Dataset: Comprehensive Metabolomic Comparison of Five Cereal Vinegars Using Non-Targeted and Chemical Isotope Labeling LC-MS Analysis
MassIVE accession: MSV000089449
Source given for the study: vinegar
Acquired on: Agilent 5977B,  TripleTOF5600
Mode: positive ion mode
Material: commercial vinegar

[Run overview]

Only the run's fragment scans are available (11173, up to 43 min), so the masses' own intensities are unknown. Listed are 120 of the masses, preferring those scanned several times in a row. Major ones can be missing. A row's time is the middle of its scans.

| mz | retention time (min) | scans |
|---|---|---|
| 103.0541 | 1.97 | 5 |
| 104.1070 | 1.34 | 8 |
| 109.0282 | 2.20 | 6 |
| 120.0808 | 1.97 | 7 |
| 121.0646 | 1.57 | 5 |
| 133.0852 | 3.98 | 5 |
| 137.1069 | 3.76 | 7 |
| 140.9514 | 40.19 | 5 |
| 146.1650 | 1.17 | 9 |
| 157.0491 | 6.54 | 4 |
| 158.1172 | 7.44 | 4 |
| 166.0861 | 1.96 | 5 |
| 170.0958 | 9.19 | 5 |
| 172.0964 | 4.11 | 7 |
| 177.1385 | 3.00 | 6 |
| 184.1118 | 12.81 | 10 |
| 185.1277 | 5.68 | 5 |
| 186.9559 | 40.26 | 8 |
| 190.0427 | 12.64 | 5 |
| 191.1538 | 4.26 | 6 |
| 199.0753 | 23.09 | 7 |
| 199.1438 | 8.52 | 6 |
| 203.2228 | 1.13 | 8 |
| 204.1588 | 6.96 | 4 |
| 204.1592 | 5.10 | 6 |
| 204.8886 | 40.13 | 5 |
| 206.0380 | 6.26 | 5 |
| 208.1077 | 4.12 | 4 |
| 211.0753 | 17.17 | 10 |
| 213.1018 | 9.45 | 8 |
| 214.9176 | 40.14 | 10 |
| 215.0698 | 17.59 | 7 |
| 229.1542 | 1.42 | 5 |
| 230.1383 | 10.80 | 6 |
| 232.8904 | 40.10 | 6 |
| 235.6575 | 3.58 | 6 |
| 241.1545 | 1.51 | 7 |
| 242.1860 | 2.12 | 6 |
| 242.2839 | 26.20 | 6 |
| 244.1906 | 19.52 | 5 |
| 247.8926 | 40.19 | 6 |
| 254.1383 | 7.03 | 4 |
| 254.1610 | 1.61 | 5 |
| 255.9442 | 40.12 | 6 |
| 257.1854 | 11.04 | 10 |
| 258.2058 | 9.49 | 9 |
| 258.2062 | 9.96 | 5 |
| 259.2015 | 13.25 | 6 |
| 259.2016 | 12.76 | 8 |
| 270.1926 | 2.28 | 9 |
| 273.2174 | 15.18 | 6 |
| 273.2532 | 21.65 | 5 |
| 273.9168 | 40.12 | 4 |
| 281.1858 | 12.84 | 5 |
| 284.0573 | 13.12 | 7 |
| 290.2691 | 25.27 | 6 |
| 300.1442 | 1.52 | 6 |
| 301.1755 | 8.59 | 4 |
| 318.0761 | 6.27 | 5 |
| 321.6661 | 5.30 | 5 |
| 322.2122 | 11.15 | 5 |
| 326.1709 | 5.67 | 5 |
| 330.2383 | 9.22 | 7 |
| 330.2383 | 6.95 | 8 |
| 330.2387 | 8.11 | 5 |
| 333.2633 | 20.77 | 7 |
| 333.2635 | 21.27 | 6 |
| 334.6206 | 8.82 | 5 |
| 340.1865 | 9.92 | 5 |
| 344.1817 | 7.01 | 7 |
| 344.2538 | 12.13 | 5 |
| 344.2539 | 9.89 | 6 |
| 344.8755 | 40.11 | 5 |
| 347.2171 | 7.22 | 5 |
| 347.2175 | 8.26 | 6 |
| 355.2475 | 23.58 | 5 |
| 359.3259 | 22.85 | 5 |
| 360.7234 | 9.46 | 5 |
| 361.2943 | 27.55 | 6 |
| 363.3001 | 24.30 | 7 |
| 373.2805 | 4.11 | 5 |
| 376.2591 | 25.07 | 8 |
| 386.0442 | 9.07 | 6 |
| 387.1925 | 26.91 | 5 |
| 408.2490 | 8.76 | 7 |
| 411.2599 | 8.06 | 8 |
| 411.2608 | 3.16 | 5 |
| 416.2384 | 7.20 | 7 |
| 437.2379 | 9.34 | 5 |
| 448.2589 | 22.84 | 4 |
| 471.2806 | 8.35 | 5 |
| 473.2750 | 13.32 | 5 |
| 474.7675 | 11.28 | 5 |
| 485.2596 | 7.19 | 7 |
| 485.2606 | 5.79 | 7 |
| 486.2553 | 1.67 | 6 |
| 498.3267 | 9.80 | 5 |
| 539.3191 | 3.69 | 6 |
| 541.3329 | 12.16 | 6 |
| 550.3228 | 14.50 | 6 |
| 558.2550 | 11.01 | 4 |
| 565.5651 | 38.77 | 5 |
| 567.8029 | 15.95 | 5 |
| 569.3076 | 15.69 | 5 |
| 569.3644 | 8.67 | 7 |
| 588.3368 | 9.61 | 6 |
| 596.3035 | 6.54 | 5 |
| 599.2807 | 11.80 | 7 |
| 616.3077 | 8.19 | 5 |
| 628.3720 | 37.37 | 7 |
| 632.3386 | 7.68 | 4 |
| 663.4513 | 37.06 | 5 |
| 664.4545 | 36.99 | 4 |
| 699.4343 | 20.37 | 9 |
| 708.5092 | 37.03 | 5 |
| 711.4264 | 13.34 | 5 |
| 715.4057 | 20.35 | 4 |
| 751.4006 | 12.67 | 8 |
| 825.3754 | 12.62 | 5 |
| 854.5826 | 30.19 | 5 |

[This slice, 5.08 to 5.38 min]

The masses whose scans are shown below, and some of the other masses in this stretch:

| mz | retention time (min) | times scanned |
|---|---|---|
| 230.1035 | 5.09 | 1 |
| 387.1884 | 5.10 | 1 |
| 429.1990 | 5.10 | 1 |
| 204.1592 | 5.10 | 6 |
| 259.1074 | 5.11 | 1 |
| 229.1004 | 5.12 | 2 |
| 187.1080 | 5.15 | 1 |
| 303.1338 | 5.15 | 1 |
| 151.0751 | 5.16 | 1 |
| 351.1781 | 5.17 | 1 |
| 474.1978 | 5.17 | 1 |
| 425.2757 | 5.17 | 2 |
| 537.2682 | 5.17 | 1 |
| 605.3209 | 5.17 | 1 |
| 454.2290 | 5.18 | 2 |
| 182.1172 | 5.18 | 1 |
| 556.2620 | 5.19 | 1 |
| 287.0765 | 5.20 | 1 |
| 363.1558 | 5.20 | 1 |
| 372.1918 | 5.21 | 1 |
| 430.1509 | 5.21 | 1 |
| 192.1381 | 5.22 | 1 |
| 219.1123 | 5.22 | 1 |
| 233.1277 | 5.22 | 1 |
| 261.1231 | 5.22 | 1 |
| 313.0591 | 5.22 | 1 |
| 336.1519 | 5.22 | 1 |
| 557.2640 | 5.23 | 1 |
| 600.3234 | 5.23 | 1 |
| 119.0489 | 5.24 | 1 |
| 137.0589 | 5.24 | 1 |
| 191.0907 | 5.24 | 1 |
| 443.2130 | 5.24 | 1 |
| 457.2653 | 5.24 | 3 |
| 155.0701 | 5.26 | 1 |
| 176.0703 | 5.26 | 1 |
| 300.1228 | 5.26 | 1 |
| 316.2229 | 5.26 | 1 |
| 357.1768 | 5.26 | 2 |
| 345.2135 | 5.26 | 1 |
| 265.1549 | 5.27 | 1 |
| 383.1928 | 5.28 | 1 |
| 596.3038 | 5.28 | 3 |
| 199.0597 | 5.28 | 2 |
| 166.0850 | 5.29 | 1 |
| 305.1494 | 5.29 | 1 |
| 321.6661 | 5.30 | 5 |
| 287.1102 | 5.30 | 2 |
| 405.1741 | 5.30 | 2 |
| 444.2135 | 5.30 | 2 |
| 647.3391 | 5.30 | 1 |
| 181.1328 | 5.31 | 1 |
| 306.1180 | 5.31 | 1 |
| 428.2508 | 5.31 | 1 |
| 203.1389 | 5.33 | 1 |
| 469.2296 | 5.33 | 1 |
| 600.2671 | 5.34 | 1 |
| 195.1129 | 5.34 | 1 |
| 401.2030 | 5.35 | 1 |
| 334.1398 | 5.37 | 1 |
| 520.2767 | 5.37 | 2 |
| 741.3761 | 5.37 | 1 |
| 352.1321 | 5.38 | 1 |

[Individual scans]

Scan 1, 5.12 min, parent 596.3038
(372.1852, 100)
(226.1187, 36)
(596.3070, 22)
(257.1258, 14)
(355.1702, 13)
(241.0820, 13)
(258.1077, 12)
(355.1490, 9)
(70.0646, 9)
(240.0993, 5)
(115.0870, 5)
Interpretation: Likely formula C26H41N7O9 ([M+H]+, ion C26H42N7O9+). Class: Polypeptides.
Annotated peaks: 70.0646 C4H8N+; 115.0870 C5H11N2O+; 226.1187 C10H16N3O3+; 257.1258 C10H17N4O4+; 258.1077 C10H16N3O5+; 372.1852 C10H26N7O8+; 596.3070 C26H42N7O9+ precursor

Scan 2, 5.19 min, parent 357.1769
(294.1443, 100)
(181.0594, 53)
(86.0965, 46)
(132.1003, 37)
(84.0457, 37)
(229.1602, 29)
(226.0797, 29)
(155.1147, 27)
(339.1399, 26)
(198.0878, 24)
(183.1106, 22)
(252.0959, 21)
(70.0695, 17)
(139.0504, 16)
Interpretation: Tentative composition C15H25N4O6+.
Annotated peaks: 84.0457 C4H6NO+; 86.0965 C5H12N+; 139.0504 C6H7N2O2+; 198.0878 C8H12N3O3+ loss of C7H13NO3; 294.1443 C14H20N3O4+ loss of CH5NO2

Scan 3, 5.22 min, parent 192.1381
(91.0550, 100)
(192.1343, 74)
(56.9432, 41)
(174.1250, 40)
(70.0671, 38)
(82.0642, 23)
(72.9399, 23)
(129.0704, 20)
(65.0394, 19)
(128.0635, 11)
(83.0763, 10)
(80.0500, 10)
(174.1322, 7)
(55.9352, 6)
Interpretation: By mass alone: 91.0550 C7H7+, 80.0500 C5H6N+, 65.0394 C5H5+. Commonly read as 91.0550 (benzyl or tropylium), though other structures fit. Formula: undetermined. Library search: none.

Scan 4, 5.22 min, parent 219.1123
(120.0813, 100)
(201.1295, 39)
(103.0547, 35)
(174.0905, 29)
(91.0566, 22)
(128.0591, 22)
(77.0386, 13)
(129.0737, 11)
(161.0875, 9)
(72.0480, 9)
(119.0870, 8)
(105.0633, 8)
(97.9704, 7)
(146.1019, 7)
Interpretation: Likely formula C12H14N2O2 ([M+H]+, ion C12H15N2O2+).
Annotated peaks: 77.0386 C6H5+ loss of C6H10N2O2; 103.0547 C8H7+ loss of C4H8N2O2; 120.0813 C8H10N+ loss of C4H5NO2; 174.0905 C11H12NO+ loss of CH3NO

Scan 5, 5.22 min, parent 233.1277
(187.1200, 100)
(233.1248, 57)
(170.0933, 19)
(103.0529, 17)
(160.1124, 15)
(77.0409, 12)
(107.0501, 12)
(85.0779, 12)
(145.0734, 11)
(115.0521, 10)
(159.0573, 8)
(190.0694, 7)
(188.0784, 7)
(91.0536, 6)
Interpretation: By mass alone: 160.1124 C11H14N+, 107.0501 C7H7O+. Formula: undetermined. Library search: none.

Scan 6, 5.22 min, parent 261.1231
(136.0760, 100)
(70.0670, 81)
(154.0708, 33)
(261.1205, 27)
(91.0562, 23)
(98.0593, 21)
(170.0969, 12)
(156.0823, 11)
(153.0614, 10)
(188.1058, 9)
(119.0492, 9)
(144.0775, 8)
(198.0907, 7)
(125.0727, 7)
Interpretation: By mass alone: 170.0969 C12H12N+. Formula: undetermined. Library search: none.

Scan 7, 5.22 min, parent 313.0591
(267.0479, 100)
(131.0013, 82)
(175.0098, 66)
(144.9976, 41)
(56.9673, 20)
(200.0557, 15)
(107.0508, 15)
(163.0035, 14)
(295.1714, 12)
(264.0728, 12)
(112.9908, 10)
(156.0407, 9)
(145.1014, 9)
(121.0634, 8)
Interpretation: Formula: undetermined. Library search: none.

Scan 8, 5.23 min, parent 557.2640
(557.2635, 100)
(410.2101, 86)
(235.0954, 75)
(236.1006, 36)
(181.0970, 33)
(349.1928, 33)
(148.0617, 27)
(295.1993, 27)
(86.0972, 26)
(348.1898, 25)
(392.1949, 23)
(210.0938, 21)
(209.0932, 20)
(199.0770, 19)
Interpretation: Likely formula C24H37N5O10 ([M+H]+, ion C24H38N5O10+). Class: Polypeptides. The selected precursor is its M+1 isotope peak.

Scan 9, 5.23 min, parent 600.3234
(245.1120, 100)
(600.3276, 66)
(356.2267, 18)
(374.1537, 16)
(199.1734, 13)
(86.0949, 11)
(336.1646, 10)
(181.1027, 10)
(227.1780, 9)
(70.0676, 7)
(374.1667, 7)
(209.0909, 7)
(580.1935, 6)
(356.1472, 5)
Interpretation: Likely formula C27H45N5O10 ([M+H]+, ion C27H46N5O10+).
Ranked candidates for C27H45N5O10 [M+H]+: CCC(C)C(N)C(=O)NC(C(=O)NC(CCC(=O)O)C(=O)N1CCCC1C(=O)NC(CCC(=O)O)C(=O)O)C(C)CC (in silico) (14%); none of these (86%)
Annotated peaks: 181.1027 C14H13+; 356.1472 C15H22N3O7+; 356.2267 C15H34NO8+; 374.1667 C14H24N5O7+; 600.3276 C27H46N5O10+ precursor

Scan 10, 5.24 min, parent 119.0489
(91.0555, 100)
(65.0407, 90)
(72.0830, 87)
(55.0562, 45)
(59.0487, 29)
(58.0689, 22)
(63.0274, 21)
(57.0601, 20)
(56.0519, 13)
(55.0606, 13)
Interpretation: Tentative composition C8H7O+. Much of the strong signal is not assigned to this ion.

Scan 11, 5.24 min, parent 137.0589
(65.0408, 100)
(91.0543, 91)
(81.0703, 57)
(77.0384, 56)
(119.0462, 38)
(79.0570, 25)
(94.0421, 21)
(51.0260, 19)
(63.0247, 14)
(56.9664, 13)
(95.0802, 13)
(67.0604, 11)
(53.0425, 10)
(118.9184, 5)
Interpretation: Likely formula C8H8O2 ([M+H]+, ion C8H9O2+).

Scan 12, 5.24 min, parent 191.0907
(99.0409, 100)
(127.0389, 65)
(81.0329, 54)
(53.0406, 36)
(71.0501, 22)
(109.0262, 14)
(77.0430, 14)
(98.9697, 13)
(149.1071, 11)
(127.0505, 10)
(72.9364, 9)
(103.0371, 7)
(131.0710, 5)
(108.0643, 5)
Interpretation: Tentative composition C8H15O5+. This spectrum alone may not be enough to confirm it.

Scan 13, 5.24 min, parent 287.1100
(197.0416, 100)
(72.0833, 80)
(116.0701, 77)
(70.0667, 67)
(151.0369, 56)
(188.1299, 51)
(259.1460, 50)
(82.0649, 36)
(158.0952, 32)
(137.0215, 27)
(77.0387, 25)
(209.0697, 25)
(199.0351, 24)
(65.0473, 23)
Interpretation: By mass alone: 116.0701 C5H10NO2+, 82.0649 C5H8N+, 77.0387 C6H5+. Formula: undetermined. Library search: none.

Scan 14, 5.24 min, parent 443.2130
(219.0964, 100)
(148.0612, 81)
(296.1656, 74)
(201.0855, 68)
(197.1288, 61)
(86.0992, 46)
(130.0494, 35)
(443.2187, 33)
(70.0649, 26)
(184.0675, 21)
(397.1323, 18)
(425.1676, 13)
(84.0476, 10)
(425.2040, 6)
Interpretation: Tentative composition C19H31N4O8+.
Ranked candidates for C19H30N4O8 [M+H]+: CCC(C)C(NC(=O)C1CCC(=O)N1)C(=O)NC(C)C(=O)NC(CCC(=O)O)C(=O)O (in silico) (7%); CC(C)CC(NC(=O)C1CCC(=O)N1)C(=O)NC(C)C(=O)NC(CCC(=O)O)C(=O)O (in silico) (3%); none of these (90%)
Annotated peaks: 70.0649 C4H8N+; 130.0494 C5H8NO3+; 148.0612 C5H10NO4+; 197.1288 C10H17N2O2+; 219.0964 C8H15N2O5+; 296.1656 C17H20N4O+•; 425.2040 C19H29N4O7+ loss of H2O; 443.2187 C19H31N4O8+ precursor

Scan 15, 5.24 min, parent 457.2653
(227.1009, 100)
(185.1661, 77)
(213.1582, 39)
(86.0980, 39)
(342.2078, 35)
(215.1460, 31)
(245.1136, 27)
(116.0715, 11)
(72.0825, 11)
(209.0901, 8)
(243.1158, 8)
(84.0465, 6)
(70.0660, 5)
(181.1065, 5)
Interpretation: Likely formula C21H36N4O7 ([M+H]+, ion C21H37N4O7+).
Ranked candidates for C21H36N4O7 [M+H]+: CC(C)CC(NC(=O)C(N)C(C)C)C(=O)NC(CCC(=O)O)C(=O)N1CCCC1C(=O)O (in silico) (8%); CCC(C)C(NC(=O)C(N)C(C)C)C(=O)NC(CCC(=O)O)C(=O)N1CCCC1C(=O)O (in silico) (5%); none of these (87%)
Annotated peaks: 70.0660 C4H8N+; 116.0715 C5H10NO2+; 181.1065 C7H17O5+; 185.1661 C10H21N2O+; 243.1158 C19H15+; 245.1136 C10H17N2O5+; 342.2078 C19H26N4O2+•

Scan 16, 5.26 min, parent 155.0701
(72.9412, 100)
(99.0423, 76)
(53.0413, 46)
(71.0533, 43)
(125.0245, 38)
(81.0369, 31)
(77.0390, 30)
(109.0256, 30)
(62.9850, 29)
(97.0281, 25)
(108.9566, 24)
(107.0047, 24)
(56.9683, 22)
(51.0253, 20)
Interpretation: Likely formula C8H10O3 ([M+H]+, ion C8H11O3+). Much of the strong signal is not assigned to this ion.

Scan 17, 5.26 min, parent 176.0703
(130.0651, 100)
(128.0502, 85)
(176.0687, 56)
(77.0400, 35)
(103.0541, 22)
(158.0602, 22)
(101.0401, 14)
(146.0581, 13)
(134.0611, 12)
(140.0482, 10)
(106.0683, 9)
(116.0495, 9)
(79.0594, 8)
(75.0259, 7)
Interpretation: Neutral losses: H2O to 158.0602, C2H2O to 134.0611, CH2O2 to 130.0651. By mass alone: 130.0651 C9H8N+, 128.0502 C9H6N+, 116.0495 C8H6N+, 103.0541 C8H7+. Commonly read as 130.0651 (indole methylene), though other structures fit. Formula: undetermined. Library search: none.

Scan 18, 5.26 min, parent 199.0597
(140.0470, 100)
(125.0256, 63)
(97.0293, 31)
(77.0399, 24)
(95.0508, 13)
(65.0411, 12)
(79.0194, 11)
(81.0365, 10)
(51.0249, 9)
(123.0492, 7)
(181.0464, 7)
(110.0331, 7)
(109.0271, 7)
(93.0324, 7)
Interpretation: [M+H]+ of C9H10O5; best candidate, uncertain: Syringic acid, COc1cc(C(=O)O)cc(OC)c1O. A better scan would help confirm this.
Ranked candidates for C9H10O5 [M+H]+: Syringic acid, COc1cc(C(=O)O)cc(OC)c1O (52%); 3-Hydroxy-4,5-dimethoxybenzoic acid, COc1cc(C(=O)O)cc(O)c1OC (15%); none of these (33%)
Annotated peaks: 77.0399 C6H5+ loss of C3H6O5; 97.0293 C5H5O2+ loss of C4H6O3; 140.0470 C7H8O3+•

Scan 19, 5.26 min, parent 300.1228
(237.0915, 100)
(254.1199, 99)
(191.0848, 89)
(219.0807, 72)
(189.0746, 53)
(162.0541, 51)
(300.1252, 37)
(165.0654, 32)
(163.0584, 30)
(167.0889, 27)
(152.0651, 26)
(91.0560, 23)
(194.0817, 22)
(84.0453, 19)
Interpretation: By mass alone: 84.0453 C4H6NO+. Commonly read as 84.0453 (glutamate or glutamine fragment), though other structures fit. Formula: undetermined. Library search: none.

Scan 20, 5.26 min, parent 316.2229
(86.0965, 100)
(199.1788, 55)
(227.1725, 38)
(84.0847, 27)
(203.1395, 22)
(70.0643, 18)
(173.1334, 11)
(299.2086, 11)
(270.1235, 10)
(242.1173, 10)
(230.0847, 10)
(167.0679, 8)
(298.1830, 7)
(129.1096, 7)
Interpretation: Tentative composition C15H30N3O4+. This spectrum alone may not be enough to confirm it.
Annotated peaks: 70.0643 C4H8N+; 86.0965 C5H12N+; 173.1334 C13H17+; 203.1395 C9H19N2O3+ loss of C6H11NO

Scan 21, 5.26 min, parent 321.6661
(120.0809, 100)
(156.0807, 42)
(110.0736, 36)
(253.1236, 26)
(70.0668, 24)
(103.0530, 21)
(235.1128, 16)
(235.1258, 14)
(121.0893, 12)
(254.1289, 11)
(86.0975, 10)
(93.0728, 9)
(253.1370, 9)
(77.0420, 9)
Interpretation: By mass alone: 120.0809 C8H10N+, 86.0975 C5H12N+. Commonly read as 120.0809 (phenylalanine immonium), though other structures fit. Formula: undetermined. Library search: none.

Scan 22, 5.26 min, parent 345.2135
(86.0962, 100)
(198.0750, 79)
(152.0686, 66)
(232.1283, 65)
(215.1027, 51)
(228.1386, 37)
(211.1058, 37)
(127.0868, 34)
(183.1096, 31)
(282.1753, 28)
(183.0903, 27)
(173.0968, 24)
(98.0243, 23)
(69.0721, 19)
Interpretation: [M+H]+ of C15H28N4O5; a weak lead is Ile-Asn-Val, CCC(C)C(N)C(=O)NC(CC(N)=O)C(=O)NC(C(=O)O)C(C)C or something close to it. Class: Polypeptides.
Ranked candidates for C15H28N4O5 [M+H]+: Ile-Asn-Val, CCC(C)C(N)C(=O)NC(CC(N)=O)C(=O)NC(C(=O)O)C(C)C (38%); Leu-Asn-Val, CC(C)CC(N)C(=O)NC(CC(N)=O)C(=O)NC(C(=O)O)C(C)C (7%); none of these (55%)
Annotated peaks: 86.0962 C5H12N+; 98.0243 C4H4NO2+; 127.0868 C6H11N2O+; 173.0968 C12H13O+; 183.0903 C9H13NO3+•; 183.1096 C4H15N4O4+ loss of C11H14O; 215.1027 C9H15N2O4+ loss of C6H14N2O; 228.1386 C13H16N4+•; 232.1283 C9H18N3O4+ loss of C6H11NO

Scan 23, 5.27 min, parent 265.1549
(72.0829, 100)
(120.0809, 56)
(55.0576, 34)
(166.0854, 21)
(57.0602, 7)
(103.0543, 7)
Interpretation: [M+H]+, C14H20N2O3, CC(C)C(N)C(=O)NC(Cc1ccccc1)C(=O)O, Valylphenylalanine [level 2]. Compound class: Organic acids and derivatives / Carboxylic acids and derivatives.
Annotated peaks: 103.0543 C8H7+ loss of C6H14N2O3; 120.0809 C8H10N+ phenylalanine immonium; 166.0854 C9H12NO2+ (*NC(Cc1ccccc1)C(=O)O)

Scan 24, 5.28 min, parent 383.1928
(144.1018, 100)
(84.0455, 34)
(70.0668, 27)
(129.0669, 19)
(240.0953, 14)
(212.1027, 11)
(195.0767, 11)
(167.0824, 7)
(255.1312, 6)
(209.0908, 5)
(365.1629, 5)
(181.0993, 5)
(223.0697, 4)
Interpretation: Likely formula C17H26N4O6 ([M+H]+, ion C17H27N4O6+). Class: Carboxylic acids and derivatives.
Ranked candidates for C17H26N4O6 [M+H]+: CCOC(=O)C1CCCN1C(=O)C(CCC(N)=O)NC(=O)C1CCC(=O)N1 (in silico) (21%); none of these (79%)
Annotated peaks: 84.0455 C4H6NO+; 129.0669 C5H9N2O2+; 144.1018 C7H14NO2+; 167.0824 C8H11N2O2+; 195.0767 C9H11N2O3+ loss of C8H16N2O3; 209.0908 C10H13N2O3+ loss of C7H14N2O3; 212.1027 C9H14N3O3+ loss of C8H13NO3; 255.1312 C7H19N4O6+ loss of C10H8

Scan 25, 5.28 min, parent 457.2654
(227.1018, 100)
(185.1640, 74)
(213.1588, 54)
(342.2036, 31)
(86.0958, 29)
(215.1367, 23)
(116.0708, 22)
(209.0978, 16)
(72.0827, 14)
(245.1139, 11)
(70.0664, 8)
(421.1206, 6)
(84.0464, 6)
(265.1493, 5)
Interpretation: Likely formula C21H36N4O7 ([M+H]+, ion C21H37N4O7+).
Ranked candidates for C21H36N4O7 [M+H]+: CC(C)CC(NC(=O)C(N)C(C)C)C(=O)NC(CCC(=O)O)C(=O)N1CCCC1C(=O)O (in silico) (8%); CCC(C)C(NC(=O)C(N)C(C)C)C(=O)NC(CCC(=O)O)C(=O)N1CCCC1C(=O)O (in silico) (5%); none of these (87%)
Annotated peaks: 70.0664 C4H8N+; 86.0958 C5H12N+; 116.0708 C5H10NO2+; 185.1640 C10H21N2O+; 209.0978 C15H13O+; 213.1588 C11H21N2O2+; 227.1018 C10H15N2O4+; 245.1139 C10H17N2O5+; 265.1493 C9H21N4O5+ loss of C12H16O2; 342.2036 C16H28N3O5+ loss of C5H9NO2

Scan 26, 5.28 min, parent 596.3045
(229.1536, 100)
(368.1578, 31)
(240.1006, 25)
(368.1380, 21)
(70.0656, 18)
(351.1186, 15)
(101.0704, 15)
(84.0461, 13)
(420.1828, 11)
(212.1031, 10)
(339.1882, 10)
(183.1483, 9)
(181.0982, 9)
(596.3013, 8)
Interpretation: Likely formula C26H41N7O9 ([M+H]+, ion C26H42N7O9+). Class: Polypeptides.
Annotated peaks: 70.0656 C4H8N+; 101.0704 C4H9N2O+; 181.0982 C9H13N2O2+; 212.1031 C9H14N3O3+; 351.1186 C16H19N2O7+; 368.1578 C15H22N5O6+; 596.3013 C26H42N7O9+ precursor

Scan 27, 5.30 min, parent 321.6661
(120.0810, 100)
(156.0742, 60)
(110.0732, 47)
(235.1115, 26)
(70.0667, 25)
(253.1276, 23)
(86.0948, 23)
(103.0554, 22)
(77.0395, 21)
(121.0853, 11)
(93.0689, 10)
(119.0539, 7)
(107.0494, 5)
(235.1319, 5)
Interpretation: By mass alone: 120.0810 C8H10N+, 103.0554 C8H7+, 77.0395 C6H5+. Commonly read as 120.0810 (phenylalanine immonium), though other structures fit. Formula: undetermined. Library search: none.

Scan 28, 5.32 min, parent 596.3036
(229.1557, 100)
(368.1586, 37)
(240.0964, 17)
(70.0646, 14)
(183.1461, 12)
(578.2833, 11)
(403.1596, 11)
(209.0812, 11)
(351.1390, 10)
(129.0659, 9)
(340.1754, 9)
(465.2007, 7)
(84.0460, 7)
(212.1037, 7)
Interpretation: Likely formula C26H41N7O9 ([M+H]+, ion C26H42N7O9+). Class: Polypeptides.
Annotated peaks: 70.0646 C4H8N+; 129.0659 C5H9N2O2+; 212.1037 C9H14N3O3+; 229.1557 C11H21N2O3+; 368.1586 C15H22N5O6+; 465.2007 C21H29N4O8+ loss of C5H13N3O

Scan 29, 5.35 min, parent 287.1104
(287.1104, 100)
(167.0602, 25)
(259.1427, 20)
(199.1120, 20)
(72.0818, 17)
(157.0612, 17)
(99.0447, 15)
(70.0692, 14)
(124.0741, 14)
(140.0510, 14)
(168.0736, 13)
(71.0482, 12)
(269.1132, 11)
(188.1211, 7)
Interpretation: By mass alone: 99.0447 C5H7O2+, 72.0818 C4H10N+. Formula: undetermined. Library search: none.

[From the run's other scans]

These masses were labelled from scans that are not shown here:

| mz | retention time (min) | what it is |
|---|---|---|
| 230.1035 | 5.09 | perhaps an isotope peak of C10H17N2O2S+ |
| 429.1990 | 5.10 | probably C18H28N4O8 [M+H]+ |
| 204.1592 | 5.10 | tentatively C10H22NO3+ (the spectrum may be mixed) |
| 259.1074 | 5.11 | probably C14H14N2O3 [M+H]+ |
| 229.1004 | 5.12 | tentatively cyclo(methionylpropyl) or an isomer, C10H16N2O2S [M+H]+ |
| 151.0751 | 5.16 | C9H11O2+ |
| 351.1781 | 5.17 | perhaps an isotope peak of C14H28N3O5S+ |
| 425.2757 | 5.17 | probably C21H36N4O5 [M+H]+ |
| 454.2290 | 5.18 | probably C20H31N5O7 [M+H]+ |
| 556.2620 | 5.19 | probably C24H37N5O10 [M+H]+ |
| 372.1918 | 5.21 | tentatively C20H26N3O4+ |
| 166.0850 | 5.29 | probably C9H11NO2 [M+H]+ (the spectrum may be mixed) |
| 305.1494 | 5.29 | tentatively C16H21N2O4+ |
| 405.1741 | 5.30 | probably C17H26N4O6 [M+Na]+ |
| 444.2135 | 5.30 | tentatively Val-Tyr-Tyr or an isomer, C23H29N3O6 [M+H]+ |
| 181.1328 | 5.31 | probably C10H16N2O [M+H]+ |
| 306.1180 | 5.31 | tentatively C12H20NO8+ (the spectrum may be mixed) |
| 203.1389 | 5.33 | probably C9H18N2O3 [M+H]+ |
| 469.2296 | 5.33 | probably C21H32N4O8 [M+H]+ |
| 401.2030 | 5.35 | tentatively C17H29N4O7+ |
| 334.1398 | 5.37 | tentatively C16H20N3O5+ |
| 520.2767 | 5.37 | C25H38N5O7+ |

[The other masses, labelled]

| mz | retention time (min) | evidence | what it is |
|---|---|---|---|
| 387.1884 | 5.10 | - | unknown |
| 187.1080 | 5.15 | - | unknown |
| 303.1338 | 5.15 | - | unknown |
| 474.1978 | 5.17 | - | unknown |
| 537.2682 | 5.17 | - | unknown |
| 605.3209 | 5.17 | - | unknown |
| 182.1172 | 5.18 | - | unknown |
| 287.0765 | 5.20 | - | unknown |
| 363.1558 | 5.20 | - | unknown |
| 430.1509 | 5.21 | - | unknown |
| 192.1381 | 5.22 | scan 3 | unknown |
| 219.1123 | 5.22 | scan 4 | probably C12H14N2O2 [M+H]+ |
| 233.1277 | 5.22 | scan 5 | unknown |
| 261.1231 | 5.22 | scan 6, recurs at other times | unknown (perhaps background, or a peak's tail) |
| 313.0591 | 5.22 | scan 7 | unknown |
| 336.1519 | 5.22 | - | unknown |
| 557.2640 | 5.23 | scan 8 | perhaps an isotope peak of C24H38N5O10+ |
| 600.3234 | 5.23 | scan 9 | probably C27H45N5O10 [M+H]+ |
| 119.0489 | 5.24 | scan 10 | tentatively C8H7O+ (the spectrum may be mixed) |
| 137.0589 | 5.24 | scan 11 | probably C8H8O2 [M+H]+ |
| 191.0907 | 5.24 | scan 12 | tentatively C8H15O5+ |
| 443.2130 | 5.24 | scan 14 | tentatively C19H31N4O8+ |
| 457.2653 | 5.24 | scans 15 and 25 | probably C21H36N4O7 [M+H]+ |
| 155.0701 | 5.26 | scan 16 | probably C8H10O3 [M+H]+ (the spectrum may be mixed) |
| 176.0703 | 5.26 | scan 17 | unknown |
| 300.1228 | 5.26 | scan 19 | unknown |
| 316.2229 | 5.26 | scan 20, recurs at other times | tentatively C15H30N3O4+ (perhaps background, or a peak's tail) |
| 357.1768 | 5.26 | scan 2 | tentatively C15H25N4O6+ |
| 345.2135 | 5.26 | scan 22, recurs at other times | tentatively Ile-Asn-Val or an isomer, C15H28N4O5 [M+H]+ (perhaps background, or a peak's tail) |
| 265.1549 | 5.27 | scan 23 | putatively Valylphenylalanine, C14H20N2O3 [M+H]+ |
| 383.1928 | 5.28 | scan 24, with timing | probably [M+H]+ of the molecule that gives 405.1741 (C17H26N4O6) |
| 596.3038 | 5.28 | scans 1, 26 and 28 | probably C26H41N7O9 [M+H]+ |
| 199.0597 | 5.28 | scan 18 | tentatively Syringic acid, C9H10O5 [M+H]+ |
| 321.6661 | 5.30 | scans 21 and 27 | unknown |
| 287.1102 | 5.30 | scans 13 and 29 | unknown |
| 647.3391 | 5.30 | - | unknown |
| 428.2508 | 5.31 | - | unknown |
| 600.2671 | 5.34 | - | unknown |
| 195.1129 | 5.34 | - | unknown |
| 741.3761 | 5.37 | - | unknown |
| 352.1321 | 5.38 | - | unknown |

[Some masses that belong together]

- At 5.30 min, 2 masses probably come from one molecule, C17H26N4O6: 405.1741 [M+Na]+ and 383.1928 [M+H]+.